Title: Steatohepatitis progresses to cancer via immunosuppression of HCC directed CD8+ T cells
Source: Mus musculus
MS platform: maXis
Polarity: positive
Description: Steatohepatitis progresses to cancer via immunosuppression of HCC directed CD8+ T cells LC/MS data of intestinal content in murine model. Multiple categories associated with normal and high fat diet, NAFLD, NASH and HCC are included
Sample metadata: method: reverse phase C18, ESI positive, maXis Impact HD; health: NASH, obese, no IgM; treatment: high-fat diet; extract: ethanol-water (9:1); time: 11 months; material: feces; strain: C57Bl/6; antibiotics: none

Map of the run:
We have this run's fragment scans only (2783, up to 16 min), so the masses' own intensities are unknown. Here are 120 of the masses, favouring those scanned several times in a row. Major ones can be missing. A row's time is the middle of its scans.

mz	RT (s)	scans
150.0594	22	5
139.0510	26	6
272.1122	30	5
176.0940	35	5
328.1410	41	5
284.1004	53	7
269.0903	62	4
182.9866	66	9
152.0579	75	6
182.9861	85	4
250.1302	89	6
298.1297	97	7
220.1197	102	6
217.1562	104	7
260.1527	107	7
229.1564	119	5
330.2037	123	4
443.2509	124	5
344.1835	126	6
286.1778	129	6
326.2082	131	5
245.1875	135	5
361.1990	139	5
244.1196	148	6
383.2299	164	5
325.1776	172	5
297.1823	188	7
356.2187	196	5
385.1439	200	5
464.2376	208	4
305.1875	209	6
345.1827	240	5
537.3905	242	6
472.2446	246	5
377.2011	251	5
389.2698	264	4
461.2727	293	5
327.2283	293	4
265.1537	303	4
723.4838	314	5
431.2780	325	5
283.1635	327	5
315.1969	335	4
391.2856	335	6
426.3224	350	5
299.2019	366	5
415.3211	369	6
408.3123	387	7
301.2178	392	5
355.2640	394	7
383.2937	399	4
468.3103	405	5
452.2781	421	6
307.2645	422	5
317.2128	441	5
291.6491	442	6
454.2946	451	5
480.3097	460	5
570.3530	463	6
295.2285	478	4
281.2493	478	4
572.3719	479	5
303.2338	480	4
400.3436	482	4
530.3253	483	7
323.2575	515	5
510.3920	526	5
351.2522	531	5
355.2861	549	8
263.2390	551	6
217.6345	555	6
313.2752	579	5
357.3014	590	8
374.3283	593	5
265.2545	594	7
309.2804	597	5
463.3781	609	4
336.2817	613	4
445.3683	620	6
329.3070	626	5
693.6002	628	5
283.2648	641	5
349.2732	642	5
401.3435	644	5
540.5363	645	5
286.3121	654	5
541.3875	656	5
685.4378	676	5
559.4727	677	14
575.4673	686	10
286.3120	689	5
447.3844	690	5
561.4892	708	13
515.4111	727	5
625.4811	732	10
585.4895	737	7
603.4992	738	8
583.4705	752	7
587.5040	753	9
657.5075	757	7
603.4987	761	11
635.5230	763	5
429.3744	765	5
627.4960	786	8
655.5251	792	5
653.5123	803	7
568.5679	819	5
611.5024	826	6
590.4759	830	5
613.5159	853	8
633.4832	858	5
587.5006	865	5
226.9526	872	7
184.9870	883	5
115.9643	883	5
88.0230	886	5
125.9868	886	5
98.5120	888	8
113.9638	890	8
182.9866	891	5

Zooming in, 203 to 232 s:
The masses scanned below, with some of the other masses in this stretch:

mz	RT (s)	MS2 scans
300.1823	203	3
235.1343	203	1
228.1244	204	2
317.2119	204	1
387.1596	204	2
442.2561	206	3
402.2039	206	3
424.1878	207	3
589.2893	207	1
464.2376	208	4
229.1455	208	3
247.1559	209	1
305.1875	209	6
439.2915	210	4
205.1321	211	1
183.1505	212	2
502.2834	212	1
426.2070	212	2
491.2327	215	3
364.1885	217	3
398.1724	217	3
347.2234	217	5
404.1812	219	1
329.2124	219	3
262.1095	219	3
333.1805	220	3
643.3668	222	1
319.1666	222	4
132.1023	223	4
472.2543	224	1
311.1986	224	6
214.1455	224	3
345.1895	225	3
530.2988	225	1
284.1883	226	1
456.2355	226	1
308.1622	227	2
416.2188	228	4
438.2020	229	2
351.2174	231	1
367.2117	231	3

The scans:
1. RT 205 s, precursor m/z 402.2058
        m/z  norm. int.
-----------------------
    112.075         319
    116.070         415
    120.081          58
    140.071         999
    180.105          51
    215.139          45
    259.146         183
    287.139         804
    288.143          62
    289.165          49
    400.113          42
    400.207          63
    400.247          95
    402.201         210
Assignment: Peaks explained: 287.139 C16H19N2O3+, 259.146 C15H19N2O2+, 140.071 C7H10NO2+, 120.081 C8H10N+, 116.070 C5H10NO2+, 112.075 C6H10NO+. Likely formula C21H27N3O5 ([M+H]+, ion C21H28N3O5+). Estimated probability 0.96. Class: Polypeptides.
Chance of each structure for C21H27N3O5 [M+H]+:
- CC(=O)N1CCCC1C(=O)NC(Cc1ccccc1)C(=O)N1CCCC1C(=O)O (in silico) 0.23
- something else 0.77

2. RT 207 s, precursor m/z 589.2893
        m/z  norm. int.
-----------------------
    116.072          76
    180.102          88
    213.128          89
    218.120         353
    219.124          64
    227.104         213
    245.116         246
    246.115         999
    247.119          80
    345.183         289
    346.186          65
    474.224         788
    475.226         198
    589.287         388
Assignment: Assigned ions: 474.224 C24H32N3O7+, 246.115 C14H16NO3+, 218.120 C13H16NO2+. Likely formula C29H40N4O9 ([M+H]+, ion C29H41N4O9+). Estimated probability 0.91.

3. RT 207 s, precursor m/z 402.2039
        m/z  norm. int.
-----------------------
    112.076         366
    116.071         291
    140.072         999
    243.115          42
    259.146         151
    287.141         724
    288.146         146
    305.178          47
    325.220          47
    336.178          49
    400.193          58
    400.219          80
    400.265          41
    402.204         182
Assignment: Fragment formulas: 305.178 C18H25O4+, 287.141 C16H19N2O3+, 259.146 C15H19N2O2+, 140.072 C7H10NO2+, 116.071 C5H10NO2+, 112.076 C6H10NO+. Likely formula C21H27N3O5 ([M+H]+, ion C21H28N3O5+). Estimated probability 0.96. Class: Polypeptides.
Chance of each structure for C21H27N3O5 [M+H]+:
- CC(=O)N1CCCC1C(=O)NC(Cc1ccccc1)C(=O)N1CCCC1C(=O)O (in silico) 0.23
- something else 0.77

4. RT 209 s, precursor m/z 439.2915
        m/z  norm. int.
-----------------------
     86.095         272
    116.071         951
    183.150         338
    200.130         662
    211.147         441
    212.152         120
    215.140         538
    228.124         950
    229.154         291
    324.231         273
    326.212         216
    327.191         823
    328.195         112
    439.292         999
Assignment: Fragment formulas: 228.124 C11H18NO4+, 116.071 C5H10NO2+. Likely formula C22H38N4O5 ([M+H]+, ion C22H39N4O5+). Estimated probability 0.93. Class: Polypeptides.

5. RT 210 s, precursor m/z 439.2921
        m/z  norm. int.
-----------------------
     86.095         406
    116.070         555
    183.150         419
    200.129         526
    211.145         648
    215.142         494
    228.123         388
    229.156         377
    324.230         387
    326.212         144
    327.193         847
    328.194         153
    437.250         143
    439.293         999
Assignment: Assigned ions: 327.193 C16H27N2O5+, 215.142 C10H19N2O3+, 211.145 C11H19N2O2+, 200.129 C10H18NO3+. Likely formula C22H38N4O5 ([M+H]+, ion C22H39N4O5+). Estimated probability 0.95. Class: Polypeptides.
Chance of each structure for C22H38N4O5 [M+H]+:
- CCC(C)C(N)C(=O)N1CCCC1C(=O)NC(CC(C)C)C(=O)N1CCCC1C(=O)O (in silico) 0.05
- CC(C)CC(N)C(=O)N1CCCC1C(=O)NC(CC(C)C)C(=O)N1CCCC1C(=O)O (in silico) 0.04
- CCC(C)C(NC(=O)C1CCCN1C(=O)C(N)CC(C)C)C(=O)N1CCCC1C(=O)O (in silico) 0.03
- something else 0.88

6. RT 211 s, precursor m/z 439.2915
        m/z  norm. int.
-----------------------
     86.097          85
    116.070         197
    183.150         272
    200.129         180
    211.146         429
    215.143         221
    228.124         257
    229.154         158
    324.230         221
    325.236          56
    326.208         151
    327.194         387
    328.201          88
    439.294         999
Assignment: Peaks explained: 324.230 C17H30N3O3+, 229.154 C11H21N2O3+, 228.124 C11H18NO4+, 211.146 C11H19N2O2+, 200.129 C10H18NO3+, 183.150 C10H19N2O+. Likely formula C22H38N4O5 ([M+H]+, ion C22H39N4O5+). Estimated probability 0.96. Class: Polypeptides.
Chance of each structure for C22H38N4O5 [M+H]+:
- CCC(C)C(N)C(=O)N1CCCC1C(=O)NC(CC(C)C)C(=O)N1CCCC1C(=O)O (in silico) 0.05
- CC(C)CC(N)C(=O)N1CCCC1C(=O)NC(CC(C)C)C(=O)N1CCCC1C(=O)O (in silico) 0.04
- CCC(C)C(NC(=O)C1CCCN1C(=O)C(N)CC(C)C)C(=O)N1CCCC1C(=O)O (in silico) 0.03
- something else 0.88

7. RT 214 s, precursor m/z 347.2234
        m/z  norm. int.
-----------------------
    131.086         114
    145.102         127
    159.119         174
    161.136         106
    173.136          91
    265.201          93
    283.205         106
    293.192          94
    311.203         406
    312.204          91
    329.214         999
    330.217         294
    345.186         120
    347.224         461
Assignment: Fragment formulas: 329.214 C21H29O3+, 311.203 C21H27O2+, 283.205 C20H27O+, 159.119 C12H15+, 145.102 C11H13+, 131.086 C10H11+. Composition C21H31O4+; not identified further. Estimated probability 1.00.
Chance of each structure:
- CC12CCC(O)CC1=CCC1C2CCC2(C)C1CC1OC12C(=O)CO as [M+H]+ 0.23
- CC12CCC(O)CC1=CCC1C2CCC2(C)C3C4COC12OC3CO4 as [M+H]+ 0.10
- 3a,11b,21-Trihydroxy-20-oxo-5b-pregnan-18-al, CC12CCC(O)CC1CCC1C2C(O)CC2(C=O)C(C(=O)CO)CCC12 as [M+H-H2O]+ 0.04
- something else 0.63

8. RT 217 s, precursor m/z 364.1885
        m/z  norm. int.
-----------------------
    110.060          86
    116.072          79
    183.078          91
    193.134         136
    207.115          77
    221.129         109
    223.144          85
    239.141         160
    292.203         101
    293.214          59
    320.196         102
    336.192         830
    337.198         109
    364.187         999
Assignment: Fragments: 336.192 C17H26N3O4+, 239.141 C12H19N2O3+, 193.134 C11H17N2O+. Composition C18H26N3O5+; not identified further. Estimated probability 0.92.

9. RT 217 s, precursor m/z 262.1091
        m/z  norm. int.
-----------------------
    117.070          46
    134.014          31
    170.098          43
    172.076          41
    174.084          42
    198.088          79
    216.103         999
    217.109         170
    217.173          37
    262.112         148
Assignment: Fragments: 216.103 C13H14NO2+, 117.070 C9H9+. Likely formula C14H15NO4 ([M+H]+, ion C14H16NO4+). Estimated probability 0.81.

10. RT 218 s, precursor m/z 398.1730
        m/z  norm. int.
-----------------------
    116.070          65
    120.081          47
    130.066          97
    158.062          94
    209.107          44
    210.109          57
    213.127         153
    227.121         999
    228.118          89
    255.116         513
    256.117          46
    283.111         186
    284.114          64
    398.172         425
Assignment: Fragments: 227.121 C14H15N2O+, 130.066 C9H8N+. Likely formula C21H23N3O5 ([M+H]+, ion C21H24N3O5+). Estimated probability 0.82.
Chance of each structure for C21H23N3O5 [M+H]+:
- O=C(Cc1c[nH]c2ccccc12)C(=O)N1CCCC1C(=O)N1CCCC1C(=O)O (in silico) 0.21
- something else 0.79

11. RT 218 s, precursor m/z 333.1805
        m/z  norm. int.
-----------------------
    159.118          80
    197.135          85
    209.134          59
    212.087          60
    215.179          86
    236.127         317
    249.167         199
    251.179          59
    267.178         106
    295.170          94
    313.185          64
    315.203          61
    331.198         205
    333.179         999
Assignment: Ion formula probably C16H26N2NaO4+. This scan alone may not settle the call.

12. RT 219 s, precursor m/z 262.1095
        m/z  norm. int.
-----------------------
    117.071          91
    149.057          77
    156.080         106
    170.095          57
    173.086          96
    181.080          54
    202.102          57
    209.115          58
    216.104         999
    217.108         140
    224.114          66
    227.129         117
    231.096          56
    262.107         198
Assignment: Precursor loses CH2O2 to 216.104. Composition C14H16NO4+; not identified further. This scan alone may not settle the call. Estimated probability 0.93.

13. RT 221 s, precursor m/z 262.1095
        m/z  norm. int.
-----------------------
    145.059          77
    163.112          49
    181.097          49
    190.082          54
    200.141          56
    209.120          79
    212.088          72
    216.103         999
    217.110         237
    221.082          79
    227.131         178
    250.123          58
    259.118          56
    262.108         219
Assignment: Precursor loses CH2O2 to 216.103. Assigned ions: 221.082 C12H13O4+, 216.103 C13H14NO2+, 163.112 C11H15O+. Ion formula probably C14H16NO4+. Estimated probability 0.57.

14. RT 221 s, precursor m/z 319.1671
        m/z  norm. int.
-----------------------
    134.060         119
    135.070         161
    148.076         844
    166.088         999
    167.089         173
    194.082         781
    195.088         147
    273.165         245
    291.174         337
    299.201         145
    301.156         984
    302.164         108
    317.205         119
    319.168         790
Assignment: Likely formula C17H22N2O4 ([M+H]+, ion C17H23N2O4+). Estimated probability 0.93.

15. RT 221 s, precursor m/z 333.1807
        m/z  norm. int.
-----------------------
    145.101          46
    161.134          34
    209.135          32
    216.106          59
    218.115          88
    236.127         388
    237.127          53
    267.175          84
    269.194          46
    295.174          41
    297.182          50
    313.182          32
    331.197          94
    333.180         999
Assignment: Ion formula probably C16H26N2NaO4+. This scan alone may not settle the call. Estimated probability 0.82.

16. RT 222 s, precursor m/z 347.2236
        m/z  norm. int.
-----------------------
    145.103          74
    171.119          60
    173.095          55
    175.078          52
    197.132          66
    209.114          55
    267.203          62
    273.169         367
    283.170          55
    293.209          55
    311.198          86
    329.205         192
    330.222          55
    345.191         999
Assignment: Composition C21H31O4+; not identified further. This scan alone may not settle the call. Some main peaks are unassigned, so the spectrum may be mixed.

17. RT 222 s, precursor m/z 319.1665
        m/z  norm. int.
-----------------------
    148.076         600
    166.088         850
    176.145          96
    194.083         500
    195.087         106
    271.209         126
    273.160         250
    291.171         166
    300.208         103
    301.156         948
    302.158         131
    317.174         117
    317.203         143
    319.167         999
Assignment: Assigned ions: 301.156 C17H21N2O3+, 166.088 C9H12NO2+, 148.076 C9H10NO+. Likely formula C17H22N2O4 ([M+H]+, ion C17H23N2O4+). Estimated probability 0.90.

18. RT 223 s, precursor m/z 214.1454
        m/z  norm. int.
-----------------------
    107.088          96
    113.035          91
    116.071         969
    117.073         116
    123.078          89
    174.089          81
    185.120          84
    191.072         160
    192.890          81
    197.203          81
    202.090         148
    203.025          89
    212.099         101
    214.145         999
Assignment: Ion formula probably C11H20NO3+. This scan alone may not settle the call. Estimated probability 0.89.

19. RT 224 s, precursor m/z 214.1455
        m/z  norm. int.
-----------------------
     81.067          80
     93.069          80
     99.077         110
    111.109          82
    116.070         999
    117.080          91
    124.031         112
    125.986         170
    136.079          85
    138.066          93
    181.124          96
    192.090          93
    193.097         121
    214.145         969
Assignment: Assigned ions: 116.070 C5H10NO2+, 93.069 C7H9+. Ion formula probably C11H20NO3+. Estimated probability 0.61.

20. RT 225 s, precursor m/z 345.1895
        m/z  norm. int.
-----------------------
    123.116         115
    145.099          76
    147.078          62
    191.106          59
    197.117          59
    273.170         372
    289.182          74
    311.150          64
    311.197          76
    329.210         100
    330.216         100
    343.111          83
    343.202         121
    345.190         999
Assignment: No formula scored well. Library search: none.

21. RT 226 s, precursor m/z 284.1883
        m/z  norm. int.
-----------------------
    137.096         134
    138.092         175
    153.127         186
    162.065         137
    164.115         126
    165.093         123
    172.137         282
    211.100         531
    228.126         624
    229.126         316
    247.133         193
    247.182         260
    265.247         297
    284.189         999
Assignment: Precursor loses C4H8 to 228.126. No formula scored well. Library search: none.

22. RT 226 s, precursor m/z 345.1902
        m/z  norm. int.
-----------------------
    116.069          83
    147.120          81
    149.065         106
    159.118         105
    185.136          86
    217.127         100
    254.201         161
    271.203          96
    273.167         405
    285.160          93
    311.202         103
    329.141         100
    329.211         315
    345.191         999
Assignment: Precursor loses H2S to 311.202. Small ions: 159.118 C12H15+. No formula scored well. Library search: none.

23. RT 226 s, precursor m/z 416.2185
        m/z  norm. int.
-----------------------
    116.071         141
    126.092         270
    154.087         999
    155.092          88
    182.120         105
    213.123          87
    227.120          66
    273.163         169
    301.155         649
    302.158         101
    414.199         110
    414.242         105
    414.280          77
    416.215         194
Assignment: Likely formula C22H29N3O5 ([M+H]+, ion C22H30N3O5+). This scan alone may not settle the call. Estimated probability 0.91.

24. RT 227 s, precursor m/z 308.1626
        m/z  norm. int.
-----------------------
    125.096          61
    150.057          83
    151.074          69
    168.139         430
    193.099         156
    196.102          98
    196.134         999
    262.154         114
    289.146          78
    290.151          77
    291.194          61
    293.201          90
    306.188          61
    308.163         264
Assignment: Fragment formulas: 196.134 C11H18NO2+, 193.099 C10H13N2O2+, 168.139 C10H18NO+. [M+H]+ of C15H21N3O4; best candidate, uncertain: O=C(O)c1cn(CC2CCC3CNC(C(=O)O)CC3C2)cn1. Estimated probability 0.68.
Chance of each structure for C15H21N3O4 [M+H]+:
- O=C(O)c1cn(CC2CCC3CNC(C(=O)O)CC3C2)cn1 0.68
- something else 0.32

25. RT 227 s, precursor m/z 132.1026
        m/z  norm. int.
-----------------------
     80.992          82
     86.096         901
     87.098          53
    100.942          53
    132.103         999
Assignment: Likely formula C6H13NO2 ([M+H]+, ion C6H14NO2+). Estimated probability 0.96. Class: Carboxylic acids and derivatives.
Chance of each structure for C6H13NO2 [M+H]+:
- Leucine, CC(C)CC(N)C(=O)O 0.30
- something else 0.70

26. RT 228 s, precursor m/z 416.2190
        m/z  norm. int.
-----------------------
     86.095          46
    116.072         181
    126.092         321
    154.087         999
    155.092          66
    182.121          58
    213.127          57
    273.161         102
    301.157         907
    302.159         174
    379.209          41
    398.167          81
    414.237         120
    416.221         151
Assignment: Fragments: 301.157 C17H21N2O3+, 154.087 C8H12NO2+. Likely formula C22H29N3O5 ([M+H]+, ion C22H30N3O5+). Estimated probability 0.95.

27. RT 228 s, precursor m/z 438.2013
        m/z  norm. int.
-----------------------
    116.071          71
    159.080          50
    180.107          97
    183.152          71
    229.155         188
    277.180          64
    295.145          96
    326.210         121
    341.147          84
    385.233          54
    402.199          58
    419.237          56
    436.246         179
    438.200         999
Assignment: Appears at about the same time as scan 23, and the two masses fit one molecule, C22H29N3O5, as [M+H]+ there and [M+Na]+ here. So this ion is probably C22H29N3NaO5+.

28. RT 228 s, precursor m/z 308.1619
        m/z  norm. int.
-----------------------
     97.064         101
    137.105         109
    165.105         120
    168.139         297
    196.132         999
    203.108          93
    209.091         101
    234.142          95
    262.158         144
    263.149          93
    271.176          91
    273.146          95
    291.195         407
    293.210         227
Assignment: Precursor loses CH2O2 to 262.158. Peaks explained: 262.158 C14H20N3O2+, 196.132 C11H18NO2+, 168.139 C10H18NO+. Ion formula probably C15H22N3O4+. Estimated probability 0.54.
Chance of each structure for C15H21N3O4 [M+H]+:
- O=C(O)c1cn(CC2CCC3CNC(C(=O)O)CC3C2)cn1 0.31
- O=C(O)c1cncn1CC1CCC2CNC(C(=O)O)CC2C1 0.03
- something else 0.66

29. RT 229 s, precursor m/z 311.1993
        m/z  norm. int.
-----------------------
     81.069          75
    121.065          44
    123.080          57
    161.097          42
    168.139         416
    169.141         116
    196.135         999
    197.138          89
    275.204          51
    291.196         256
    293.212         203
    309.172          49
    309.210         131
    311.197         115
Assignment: Assigned ions: 196.135 C11H18NO2+, 168.139 C10H18NO+. Likely formula C16H26N2O4 ([M+H]+, ion C16H27N2O4+). Estimated probability 0.75. Class: Carboxylic acids and derivatives.
Chance of each structure for C16H26N2O4 [M+H]+:
- CC(C)(C)CC(=O)N1CCCC1C(=O)N1CCC(C(=O)O)C1 0.13
- CCCCCC(=O)N1CCCC1C(=O)N1CCCC1C(=O)O (in silico) 0.06
- something else 0.81

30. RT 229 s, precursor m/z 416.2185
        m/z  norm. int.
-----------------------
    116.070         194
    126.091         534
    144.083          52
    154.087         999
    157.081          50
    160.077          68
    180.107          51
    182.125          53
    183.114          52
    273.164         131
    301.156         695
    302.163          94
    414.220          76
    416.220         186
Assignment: Assigned ions: 301.156 C17H21N2O3+, 154.087 C8H12NO2+. Likely formula C22H29N3O5 ([M+H]+, ion C22H30N3O5+). Estimated probability 0.93.

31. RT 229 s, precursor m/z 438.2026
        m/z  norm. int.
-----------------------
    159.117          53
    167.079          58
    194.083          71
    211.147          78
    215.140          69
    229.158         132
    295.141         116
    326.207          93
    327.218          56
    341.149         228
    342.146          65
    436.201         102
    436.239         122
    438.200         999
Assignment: Elutes with scan 23, and together they fit one molecule, C22H29N3O5, as [M+H]+ there and [M+Na]+ here. The ion is then C22H29N3NaO5+.

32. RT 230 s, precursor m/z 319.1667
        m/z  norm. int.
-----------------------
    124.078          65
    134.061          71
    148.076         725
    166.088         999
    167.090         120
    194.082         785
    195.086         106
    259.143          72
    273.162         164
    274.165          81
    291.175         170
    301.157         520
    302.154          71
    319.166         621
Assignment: Peaks explained: 301.157 C17H21N2O3+, 194.082 C10H12NO3+, 166.088 C9H12NO2+, 148.076 C9H10NO+. Likely formula C17H22N2O4 ([M+H]+, ion C17H23N2O4+). Estimated probability 0.94.

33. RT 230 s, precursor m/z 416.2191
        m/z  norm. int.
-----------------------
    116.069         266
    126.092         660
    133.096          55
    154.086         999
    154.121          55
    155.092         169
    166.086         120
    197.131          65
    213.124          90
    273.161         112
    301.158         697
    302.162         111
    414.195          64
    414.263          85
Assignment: Likely formula C22H29N3O5 ([M+H]+, ion C22H30N3O5+). This scan alone may not settle the call. Estimated probability 0.93.

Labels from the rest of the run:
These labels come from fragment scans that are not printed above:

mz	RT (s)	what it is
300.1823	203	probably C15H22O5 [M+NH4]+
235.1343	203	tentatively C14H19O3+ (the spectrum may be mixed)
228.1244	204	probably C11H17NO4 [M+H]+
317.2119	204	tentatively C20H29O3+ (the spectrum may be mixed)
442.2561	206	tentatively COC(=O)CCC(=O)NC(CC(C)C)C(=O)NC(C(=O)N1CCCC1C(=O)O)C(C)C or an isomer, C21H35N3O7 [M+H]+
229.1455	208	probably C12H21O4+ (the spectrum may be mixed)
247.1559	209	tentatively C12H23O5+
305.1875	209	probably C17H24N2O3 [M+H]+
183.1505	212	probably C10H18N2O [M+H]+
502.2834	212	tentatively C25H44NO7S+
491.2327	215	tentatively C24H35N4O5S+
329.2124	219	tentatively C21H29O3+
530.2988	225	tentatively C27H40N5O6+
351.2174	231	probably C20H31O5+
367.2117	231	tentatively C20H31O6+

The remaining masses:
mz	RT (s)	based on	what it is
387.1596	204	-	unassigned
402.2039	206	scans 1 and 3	probably C21H27N3O5 [M+H]+
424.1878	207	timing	probably [M+Na]+ of the molecule that gives 402.2039 (C21H27N3O5)
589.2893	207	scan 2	probably C29H40N4O9 [M+H]+
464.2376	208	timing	probably [M+Na]+ of the molecule that gives 442.2561 (C21H35N3O7)
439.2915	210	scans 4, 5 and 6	probably C22H38N4O5 [M+H]+
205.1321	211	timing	probably [M+Na]+ of the molecule that gives 183.1505 (C10H18N2O)
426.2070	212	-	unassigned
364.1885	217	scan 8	C18H26N3O5+
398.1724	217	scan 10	probably C21H23N3O5 [M+H]+
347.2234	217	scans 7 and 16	C21H31O4+
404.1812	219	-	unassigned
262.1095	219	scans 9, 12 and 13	probably C14H15NO4 [M+H]+
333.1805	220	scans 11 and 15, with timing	probably [M+Na]+ of the molecule that gives 311.1986 (C16H26N2O4)
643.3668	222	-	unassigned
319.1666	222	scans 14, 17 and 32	probably C17H22N2O4 [M+H]+
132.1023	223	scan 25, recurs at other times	probably C6H13NO2 [M+H]+ (perhaps background, or a peak's tail)
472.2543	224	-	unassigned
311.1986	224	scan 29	probably C16H26N2O4 [M+H]+
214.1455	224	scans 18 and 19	tentatively C11H20NO3+
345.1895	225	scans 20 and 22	unassigned
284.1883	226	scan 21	unassigned
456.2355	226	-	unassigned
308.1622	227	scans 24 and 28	tentatively O=C(O)c1cn(CC2CCC3CNC(C(=O)O)CC3C2)cn1, C15H21N3O4 [M+H]+
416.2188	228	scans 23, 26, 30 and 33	probably C22H29N3O5 [M+H]+
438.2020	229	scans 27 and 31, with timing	probably [M+Na]+ of the molecule that gives 416.2188 (C22H29N3O5)

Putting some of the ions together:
- At 206 s, 2 masses probably come from one molecule, tentatively COC(=O)CCC(=O)NC(CC(C)C)C(=O)NC(C(=O)N1CCCC1C(=O)O)C(C)C or an isomer (C21H35N3O7): 442.2561 [M+H]+ and 464.2376 [M+Na]+.
- At 206 s, 2 masses probably come from one molecule, C21H27N3O5: 402.2039 [M+H]+ and 424.1878 [M+Na]+.
- At 212 s, 2 masses probably come from one molecule, C10H18N2O: 183.1505 [M+H]+ and 205.1321 [M+Na]+.
- At 224 s, 2 masses probably come from one molecule, C16H26N2O4: 311.1986 [M+H]+ and 333.1805 [M+Na]+.
- At 228 s, 2 masses probably come from one molecule, C22H29N3O5: 416.2188 [M+H]+ and 438.2020 [M+Na]+.